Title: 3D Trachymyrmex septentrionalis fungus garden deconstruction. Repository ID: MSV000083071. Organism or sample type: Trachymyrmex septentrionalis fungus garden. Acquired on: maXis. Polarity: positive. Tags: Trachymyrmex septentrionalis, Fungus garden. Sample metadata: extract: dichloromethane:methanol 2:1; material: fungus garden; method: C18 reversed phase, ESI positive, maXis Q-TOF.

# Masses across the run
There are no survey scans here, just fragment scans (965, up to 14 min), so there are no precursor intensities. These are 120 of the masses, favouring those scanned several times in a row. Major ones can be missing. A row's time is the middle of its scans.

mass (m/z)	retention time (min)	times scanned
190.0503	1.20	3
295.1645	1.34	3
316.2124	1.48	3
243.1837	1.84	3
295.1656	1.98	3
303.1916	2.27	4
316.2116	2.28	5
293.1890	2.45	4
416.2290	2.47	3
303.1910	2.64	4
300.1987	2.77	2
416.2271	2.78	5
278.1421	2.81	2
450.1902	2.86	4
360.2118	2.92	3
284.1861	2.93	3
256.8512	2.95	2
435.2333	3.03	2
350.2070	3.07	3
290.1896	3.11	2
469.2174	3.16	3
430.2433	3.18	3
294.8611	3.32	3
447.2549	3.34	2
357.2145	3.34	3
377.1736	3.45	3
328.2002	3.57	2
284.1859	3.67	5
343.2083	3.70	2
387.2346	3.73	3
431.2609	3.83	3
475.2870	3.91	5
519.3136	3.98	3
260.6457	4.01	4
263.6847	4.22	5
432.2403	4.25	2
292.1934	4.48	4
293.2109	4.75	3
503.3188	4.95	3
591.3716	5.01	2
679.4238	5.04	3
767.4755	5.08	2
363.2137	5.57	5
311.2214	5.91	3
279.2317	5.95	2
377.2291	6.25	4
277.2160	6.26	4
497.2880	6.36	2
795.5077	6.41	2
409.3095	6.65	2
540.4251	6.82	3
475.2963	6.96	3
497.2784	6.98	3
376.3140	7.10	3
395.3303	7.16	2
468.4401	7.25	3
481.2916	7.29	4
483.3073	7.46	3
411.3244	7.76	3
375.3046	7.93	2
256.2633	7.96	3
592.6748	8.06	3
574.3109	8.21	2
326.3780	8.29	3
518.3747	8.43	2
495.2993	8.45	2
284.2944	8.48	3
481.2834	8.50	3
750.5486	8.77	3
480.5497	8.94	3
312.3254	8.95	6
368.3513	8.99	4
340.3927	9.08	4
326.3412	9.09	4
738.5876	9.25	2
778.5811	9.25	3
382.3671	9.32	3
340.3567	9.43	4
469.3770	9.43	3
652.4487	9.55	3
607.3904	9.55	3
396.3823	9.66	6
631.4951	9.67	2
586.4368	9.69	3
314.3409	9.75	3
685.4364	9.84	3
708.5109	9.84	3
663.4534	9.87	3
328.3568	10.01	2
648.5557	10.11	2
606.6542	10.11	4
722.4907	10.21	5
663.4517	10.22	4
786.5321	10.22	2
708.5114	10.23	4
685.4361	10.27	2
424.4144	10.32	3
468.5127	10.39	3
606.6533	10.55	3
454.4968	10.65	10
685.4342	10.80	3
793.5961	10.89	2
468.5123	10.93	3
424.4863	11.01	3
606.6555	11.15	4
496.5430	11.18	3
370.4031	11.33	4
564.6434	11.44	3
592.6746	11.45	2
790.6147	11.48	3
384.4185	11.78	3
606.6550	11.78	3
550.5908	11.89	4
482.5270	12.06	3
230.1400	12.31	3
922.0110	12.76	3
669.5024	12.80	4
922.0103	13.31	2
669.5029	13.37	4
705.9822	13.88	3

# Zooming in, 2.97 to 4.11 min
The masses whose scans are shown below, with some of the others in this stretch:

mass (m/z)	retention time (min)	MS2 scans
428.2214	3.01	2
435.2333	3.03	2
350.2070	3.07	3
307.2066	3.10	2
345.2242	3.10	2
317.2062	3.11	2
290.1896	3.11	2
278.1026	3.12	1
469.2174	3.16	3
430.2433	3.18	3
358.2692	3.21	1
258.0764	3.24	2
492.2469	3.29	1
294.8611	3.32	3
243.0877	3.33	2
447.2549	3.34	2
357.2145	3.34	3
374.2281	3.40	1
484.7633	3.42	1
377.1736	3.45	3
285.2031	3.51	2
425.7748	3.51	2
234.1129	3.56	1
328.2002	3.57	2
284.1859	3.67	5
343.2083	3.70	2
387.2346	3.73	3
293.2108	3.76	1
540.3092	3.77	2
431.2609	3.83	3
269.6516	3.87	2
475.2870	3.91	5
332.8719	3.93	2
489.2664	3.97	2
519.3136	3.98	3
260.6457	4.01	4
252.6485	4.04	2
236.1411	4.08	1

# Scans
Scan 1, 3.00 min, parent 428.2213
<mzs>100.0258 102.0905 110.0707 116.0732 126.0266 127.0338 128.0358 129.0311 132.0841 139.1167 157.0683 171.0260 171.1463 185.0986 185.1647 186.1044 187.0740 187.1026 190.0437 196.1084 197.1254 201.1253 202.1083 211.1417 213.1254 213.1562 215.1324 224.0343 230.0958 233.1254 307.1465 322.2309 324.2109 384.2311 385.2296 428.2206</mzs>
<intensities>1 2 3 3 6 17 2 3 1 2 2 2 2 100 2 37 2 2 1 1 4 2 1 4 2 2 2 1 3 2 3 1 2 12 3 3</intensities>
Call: Ranked ion formulas (unconfirmed): C20H34N3O5S+ 0.09. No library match.

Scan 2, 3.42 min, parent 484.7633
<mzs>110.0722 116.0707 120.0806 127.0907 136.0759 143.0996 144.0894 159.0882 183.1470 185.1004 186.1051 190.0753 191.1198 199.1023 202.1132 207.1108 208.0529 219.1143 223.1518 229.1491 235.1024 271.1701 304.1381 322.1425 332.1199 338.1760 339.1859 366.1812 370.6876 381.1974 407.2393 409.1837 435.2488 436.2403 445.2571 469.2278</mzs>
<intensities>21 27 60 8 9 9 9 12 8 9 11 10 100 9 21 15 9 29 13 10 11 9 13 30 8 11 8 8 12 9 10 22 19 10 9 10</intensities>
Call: Small ions: 120.0806 C8H10N+, 116.0707 C5H10NO2+. No confident formula. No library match.

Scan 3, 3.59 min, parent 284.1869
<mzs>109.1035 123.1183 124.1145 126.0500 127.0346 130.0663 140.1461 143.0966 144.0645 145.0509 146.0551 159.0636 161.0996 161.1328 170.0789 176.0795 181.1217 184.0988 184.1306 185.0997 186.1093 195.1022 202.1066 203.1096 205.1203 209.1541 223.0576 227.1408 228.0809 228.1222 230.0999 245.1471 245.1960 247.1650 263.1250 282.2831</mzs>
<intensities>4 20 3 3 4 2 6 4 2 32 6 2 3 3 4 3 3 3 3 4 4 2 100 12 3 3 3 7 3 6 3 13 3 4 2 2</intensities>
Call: Best ion formula, uncertain: C15H26NO4+. This scan alone may not settle the call.

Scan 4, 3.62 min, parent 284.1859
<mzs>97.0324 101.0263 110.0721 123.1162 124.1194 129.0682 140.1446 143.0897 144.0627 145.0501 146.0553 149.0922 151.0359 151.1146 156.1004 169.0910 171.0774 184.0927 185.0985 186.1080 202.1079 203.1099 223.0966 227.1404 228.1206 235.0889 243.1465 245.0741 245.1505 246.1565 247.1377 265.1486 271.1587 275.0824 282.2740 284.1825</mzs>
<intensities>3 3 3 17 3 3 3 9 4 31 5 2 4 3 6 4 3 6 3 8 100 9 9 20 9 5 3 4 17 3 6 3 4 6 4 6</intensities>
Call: Best ion formula, uncertain: C15H26NO4+. (p = 0.76)

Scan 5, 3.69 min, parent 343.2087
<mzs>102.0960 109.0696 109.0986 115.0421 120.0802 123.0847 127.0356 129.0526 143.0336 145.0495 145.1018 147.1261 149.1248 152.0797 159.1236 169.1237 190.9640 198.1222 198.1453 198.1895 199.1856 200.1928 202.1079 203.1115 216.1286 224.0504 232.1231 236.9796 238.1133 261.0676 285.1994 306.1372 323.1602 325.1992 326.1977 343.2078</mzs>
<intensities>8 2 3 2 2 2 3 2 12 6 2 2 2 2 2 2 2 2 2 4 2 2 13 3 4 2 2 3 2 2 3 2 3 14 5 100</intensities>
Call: Mass differences fit H2O to 325.1992. Small ions: 169.1237 C10H17O2+, 159.1236 C6H15N4O+, 145.1018 C11H13+. No confident formula. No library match.

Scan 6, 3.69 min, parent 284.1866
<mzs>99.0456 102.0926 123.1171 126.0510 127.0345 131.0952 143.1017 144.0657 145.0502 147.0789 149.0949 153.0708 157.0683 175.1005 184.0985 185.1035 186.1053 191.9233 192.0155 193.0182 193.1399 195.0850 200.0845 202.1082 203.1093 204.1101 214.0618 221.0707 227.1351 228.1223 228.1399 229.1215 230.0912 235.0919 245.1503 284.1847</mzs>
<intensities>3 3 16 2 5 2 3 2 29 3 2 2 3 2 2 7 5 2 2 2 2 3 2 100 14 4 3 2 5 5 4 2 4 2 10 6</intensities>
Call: Best ion formula, uncertain: C15H26NO4+. This scan alone may not settle the call. (p = 0.86)

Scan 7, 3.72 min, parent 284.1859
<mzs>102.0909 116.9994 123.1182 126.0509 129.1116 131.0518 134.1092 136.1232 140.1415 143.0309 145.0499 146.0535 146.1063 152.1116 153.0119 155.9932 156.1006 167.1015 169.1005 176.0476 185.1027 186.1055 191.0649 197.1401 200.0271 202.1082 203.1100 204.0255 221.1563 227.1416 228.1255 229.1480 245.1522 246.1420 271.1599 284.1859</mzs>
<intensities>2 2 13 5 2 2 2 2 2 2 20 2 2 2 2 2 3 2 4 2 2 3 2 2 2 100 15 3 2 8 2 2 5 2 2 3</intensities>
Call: The ion is C15H26NO4+. This scan alone may not settle the call. (p = 0.92)

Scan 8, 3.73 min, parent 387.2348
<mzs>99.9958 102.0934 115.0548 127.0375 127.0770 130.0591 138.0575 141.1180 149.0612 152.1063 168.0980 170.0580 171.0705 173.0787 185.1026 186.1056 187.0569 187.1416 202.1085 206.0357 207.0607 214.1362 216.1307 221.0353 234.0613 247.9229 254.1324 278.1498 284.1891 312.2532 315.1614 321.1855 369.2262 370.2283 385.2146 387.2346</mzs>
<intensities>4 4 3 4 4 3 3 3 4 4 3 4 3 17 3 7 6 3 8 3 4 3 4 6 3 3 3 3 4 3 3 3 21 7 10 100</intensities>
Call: Mass differences fit H2O to 369.2262. The ion is C18H36NaO7+. This scan alone may not settle the call.

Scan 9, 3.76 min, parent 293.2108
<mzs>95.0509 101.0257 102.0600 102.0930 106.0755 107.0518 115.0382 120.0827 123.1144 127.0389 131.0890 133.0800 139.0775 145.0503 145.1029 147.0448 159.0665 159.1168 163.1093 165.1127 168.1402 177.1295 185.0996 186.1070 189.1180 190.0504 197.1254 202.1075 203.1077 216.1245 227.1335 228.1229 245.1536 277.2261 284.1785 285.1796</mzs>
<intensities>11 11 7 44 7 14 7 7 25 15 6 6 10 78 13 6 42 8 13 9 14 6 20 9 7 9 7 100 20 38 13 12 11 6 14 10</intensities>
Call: Small ions: 159.1168 C12H15+. No confident formula. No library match.

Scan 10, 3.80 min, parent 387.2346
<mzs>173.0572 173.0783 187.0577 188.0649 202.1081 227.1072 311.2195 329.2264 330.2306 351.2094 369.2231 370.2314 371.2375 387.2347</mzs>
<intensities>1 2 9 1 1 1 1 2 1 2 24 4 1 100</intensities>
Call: The ion is C18H36NaO7+. This scan alone may not settle the call.

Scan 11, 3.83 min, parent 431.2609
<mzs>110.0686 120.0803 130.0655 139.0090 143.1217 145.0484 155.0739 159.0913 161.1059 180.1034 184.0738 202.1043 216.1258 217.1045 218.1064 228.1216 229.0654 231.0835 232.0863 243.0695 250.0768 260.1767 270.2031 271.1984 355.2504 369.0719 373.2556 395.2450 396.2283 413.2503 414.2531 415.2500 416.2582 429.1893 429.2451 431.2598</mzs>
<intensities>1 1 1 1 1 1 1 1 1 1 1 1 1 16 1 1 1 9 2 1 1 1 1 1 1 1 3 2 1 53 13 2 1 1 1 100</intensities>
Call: Mass differences fit H2O to 413.2503. Likely formula C20H40O8 ([M+Na]+, ion C20H40NaO8+). This scan alone may not settle the call. (p = 0.75)

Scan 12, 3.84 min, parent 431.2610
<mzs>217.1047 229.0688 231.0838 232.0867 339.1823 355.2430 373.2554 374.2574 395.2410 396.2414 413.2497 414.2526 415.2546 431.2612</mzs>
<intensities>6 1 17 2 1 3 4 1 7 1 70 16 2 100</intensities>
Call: Likely formula C20H40O8 ([M+Na]+, ion C20H40NaO8+). This scan alone may not settle the call. (p = 0.76)

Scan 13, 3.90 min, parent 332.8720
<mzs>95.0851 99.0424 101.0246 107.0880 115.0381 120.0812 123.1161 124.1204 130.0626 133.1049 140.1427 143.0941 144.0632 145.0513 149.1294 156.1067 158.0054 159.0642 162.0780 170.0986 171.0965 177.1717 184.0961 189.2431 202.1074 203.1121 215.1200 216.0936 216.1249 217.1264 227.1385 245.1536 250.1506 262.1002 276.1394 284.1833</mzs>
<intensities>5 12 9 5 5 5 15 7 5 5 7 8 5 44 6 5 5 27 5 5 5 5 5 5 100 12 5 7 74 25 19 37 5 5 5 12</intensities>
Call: Small ions: 120.0812 C8H10N+, 101.0246 C4H5O3+. No confident formula. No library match.

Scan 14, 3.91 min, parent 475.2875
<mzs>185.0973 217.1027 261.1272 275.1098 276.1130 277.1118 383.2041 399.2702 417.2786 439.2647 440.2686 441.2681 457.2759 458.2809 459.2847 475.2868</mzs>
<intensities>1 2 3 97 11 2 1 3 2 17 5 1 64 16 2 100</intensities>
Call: Ranked ion formulas (unconfirmed): C29H36FN4O+ 0.78. The first would be C29H35FN4O as [M+H]+. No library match.

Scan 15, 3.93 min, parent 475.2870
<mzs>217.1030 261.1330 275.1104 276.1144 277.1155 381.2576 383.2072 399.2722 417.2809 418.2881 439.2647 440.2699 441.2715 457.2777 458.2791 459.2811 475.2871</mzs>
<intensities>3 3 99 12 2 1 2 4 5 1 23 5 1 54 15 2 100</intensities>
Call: Mass differences fit H2O to 457.2777. Ranked ion formulas (unconfirmed): C29H36FN4O+ 0.78. The first would be C29H35FN4O as [M+H]+. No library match.

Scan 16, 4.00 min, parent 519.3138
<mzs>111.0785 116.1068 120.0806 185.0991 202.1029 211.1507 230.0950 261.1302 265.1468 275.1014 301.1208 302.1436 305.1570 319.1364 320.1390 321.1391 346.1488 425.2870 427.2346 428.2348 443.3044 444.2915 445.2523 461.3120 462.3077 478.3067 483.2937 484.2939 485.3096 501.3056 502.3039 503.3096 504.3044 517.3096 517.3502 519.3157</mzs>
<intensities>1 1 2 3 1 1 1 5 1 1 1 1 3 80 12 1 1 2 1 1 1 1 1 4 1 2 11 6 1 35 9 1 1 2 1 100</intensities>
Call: Mass differences fit H2O to 501.3056, 2 H2O to 483.2937. Best ion formula, uncertain: C24H48NaO10+. The call may need more than this one scan. (p = 0.59).
Chance of each structure for C24H48O10 [M+Na]+:
  CCCCCCCCOCCOCCOCCOCCOCCOCCOCCOCC(=O)O, p=31%
  none of these, p=69%

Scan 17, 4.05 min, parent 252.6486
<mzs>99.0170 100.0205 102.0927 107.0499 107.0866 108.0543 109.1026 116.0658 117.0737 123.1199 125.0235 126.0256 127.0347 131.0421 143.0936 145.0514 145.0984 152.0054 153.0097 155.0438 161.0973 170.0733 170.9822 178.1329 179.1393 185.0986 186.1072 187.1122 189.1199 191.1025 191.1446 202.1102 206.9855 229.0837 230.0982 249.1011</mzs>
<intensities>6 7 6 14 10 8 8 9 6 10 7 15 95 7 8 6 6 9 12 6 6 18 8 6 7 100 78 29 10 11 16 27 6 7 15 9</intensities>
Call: No confident formula. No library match.

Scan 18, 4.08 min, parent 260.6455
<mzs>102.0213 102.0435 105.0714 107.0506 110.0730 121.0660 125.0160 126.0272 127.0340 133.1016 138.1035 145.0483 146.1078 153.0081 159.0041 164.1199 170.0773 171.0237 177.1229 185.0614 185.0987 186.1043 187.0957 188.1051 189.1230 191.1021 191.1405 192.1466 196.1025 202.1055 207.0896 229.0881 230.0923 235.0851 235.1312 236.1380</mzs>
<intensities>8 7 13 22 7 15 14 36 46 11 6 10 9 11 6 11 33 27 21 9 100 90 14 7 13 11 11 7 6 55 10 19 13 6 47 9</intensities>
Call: No confident formula. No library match.

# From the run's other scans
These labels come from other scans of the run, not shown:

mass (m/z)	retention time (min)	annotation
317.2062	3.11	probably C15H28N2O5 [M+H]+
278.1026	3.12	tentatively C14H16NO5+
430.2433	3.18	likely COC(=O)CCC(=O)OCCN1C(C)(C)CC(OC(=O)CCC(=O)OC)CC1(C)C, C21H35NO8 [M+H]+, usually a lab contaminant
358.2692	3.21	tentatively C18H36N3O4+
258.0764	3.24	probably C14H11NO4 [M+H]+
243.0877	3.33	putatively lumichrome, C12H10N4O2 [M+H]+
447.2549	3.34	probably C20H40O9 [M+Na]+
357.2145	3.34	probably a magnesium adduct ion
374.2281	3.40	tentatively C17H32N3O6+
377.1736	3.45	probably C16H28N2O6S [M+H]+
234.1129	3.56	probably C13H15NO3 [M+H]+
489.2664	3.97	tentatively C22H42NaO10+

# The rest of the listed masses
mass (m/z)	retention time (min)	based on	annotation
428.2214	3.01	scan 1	no label
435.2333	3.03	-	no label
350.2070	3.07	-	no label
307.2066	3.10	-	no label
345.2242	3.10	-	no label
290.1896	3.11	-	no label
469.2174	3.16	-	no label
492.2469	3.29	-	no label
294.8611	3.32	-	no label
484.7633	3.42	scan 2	no label
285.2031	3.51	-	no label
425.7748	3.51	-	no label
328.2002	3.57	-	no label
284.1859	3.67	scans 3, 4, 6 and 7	tentatively C15H26NO4+
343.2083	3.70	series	likely a PEG-type polymer or detergent, in a series with steps of C2H4O
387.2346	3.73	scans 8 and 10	probably C18H36NaO7+, in a PEG-type series, so probably a contaminant
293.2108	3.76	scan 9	no label
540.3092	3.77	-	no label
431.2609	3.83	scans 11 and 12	probably C20H40O8 [M+Na]+, in a PEG-type series, so probably a contaminant
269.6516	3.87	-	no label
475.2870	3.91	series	likely a PEG-type polymer or detergent, in a series with steps of C2H4O
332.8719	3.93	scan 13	no label
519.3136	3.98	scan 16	tentatively C24H48NaO10+, in a PEG-type series, so probably a contaminant
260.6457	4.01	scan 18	no label
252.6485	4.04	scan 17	no label
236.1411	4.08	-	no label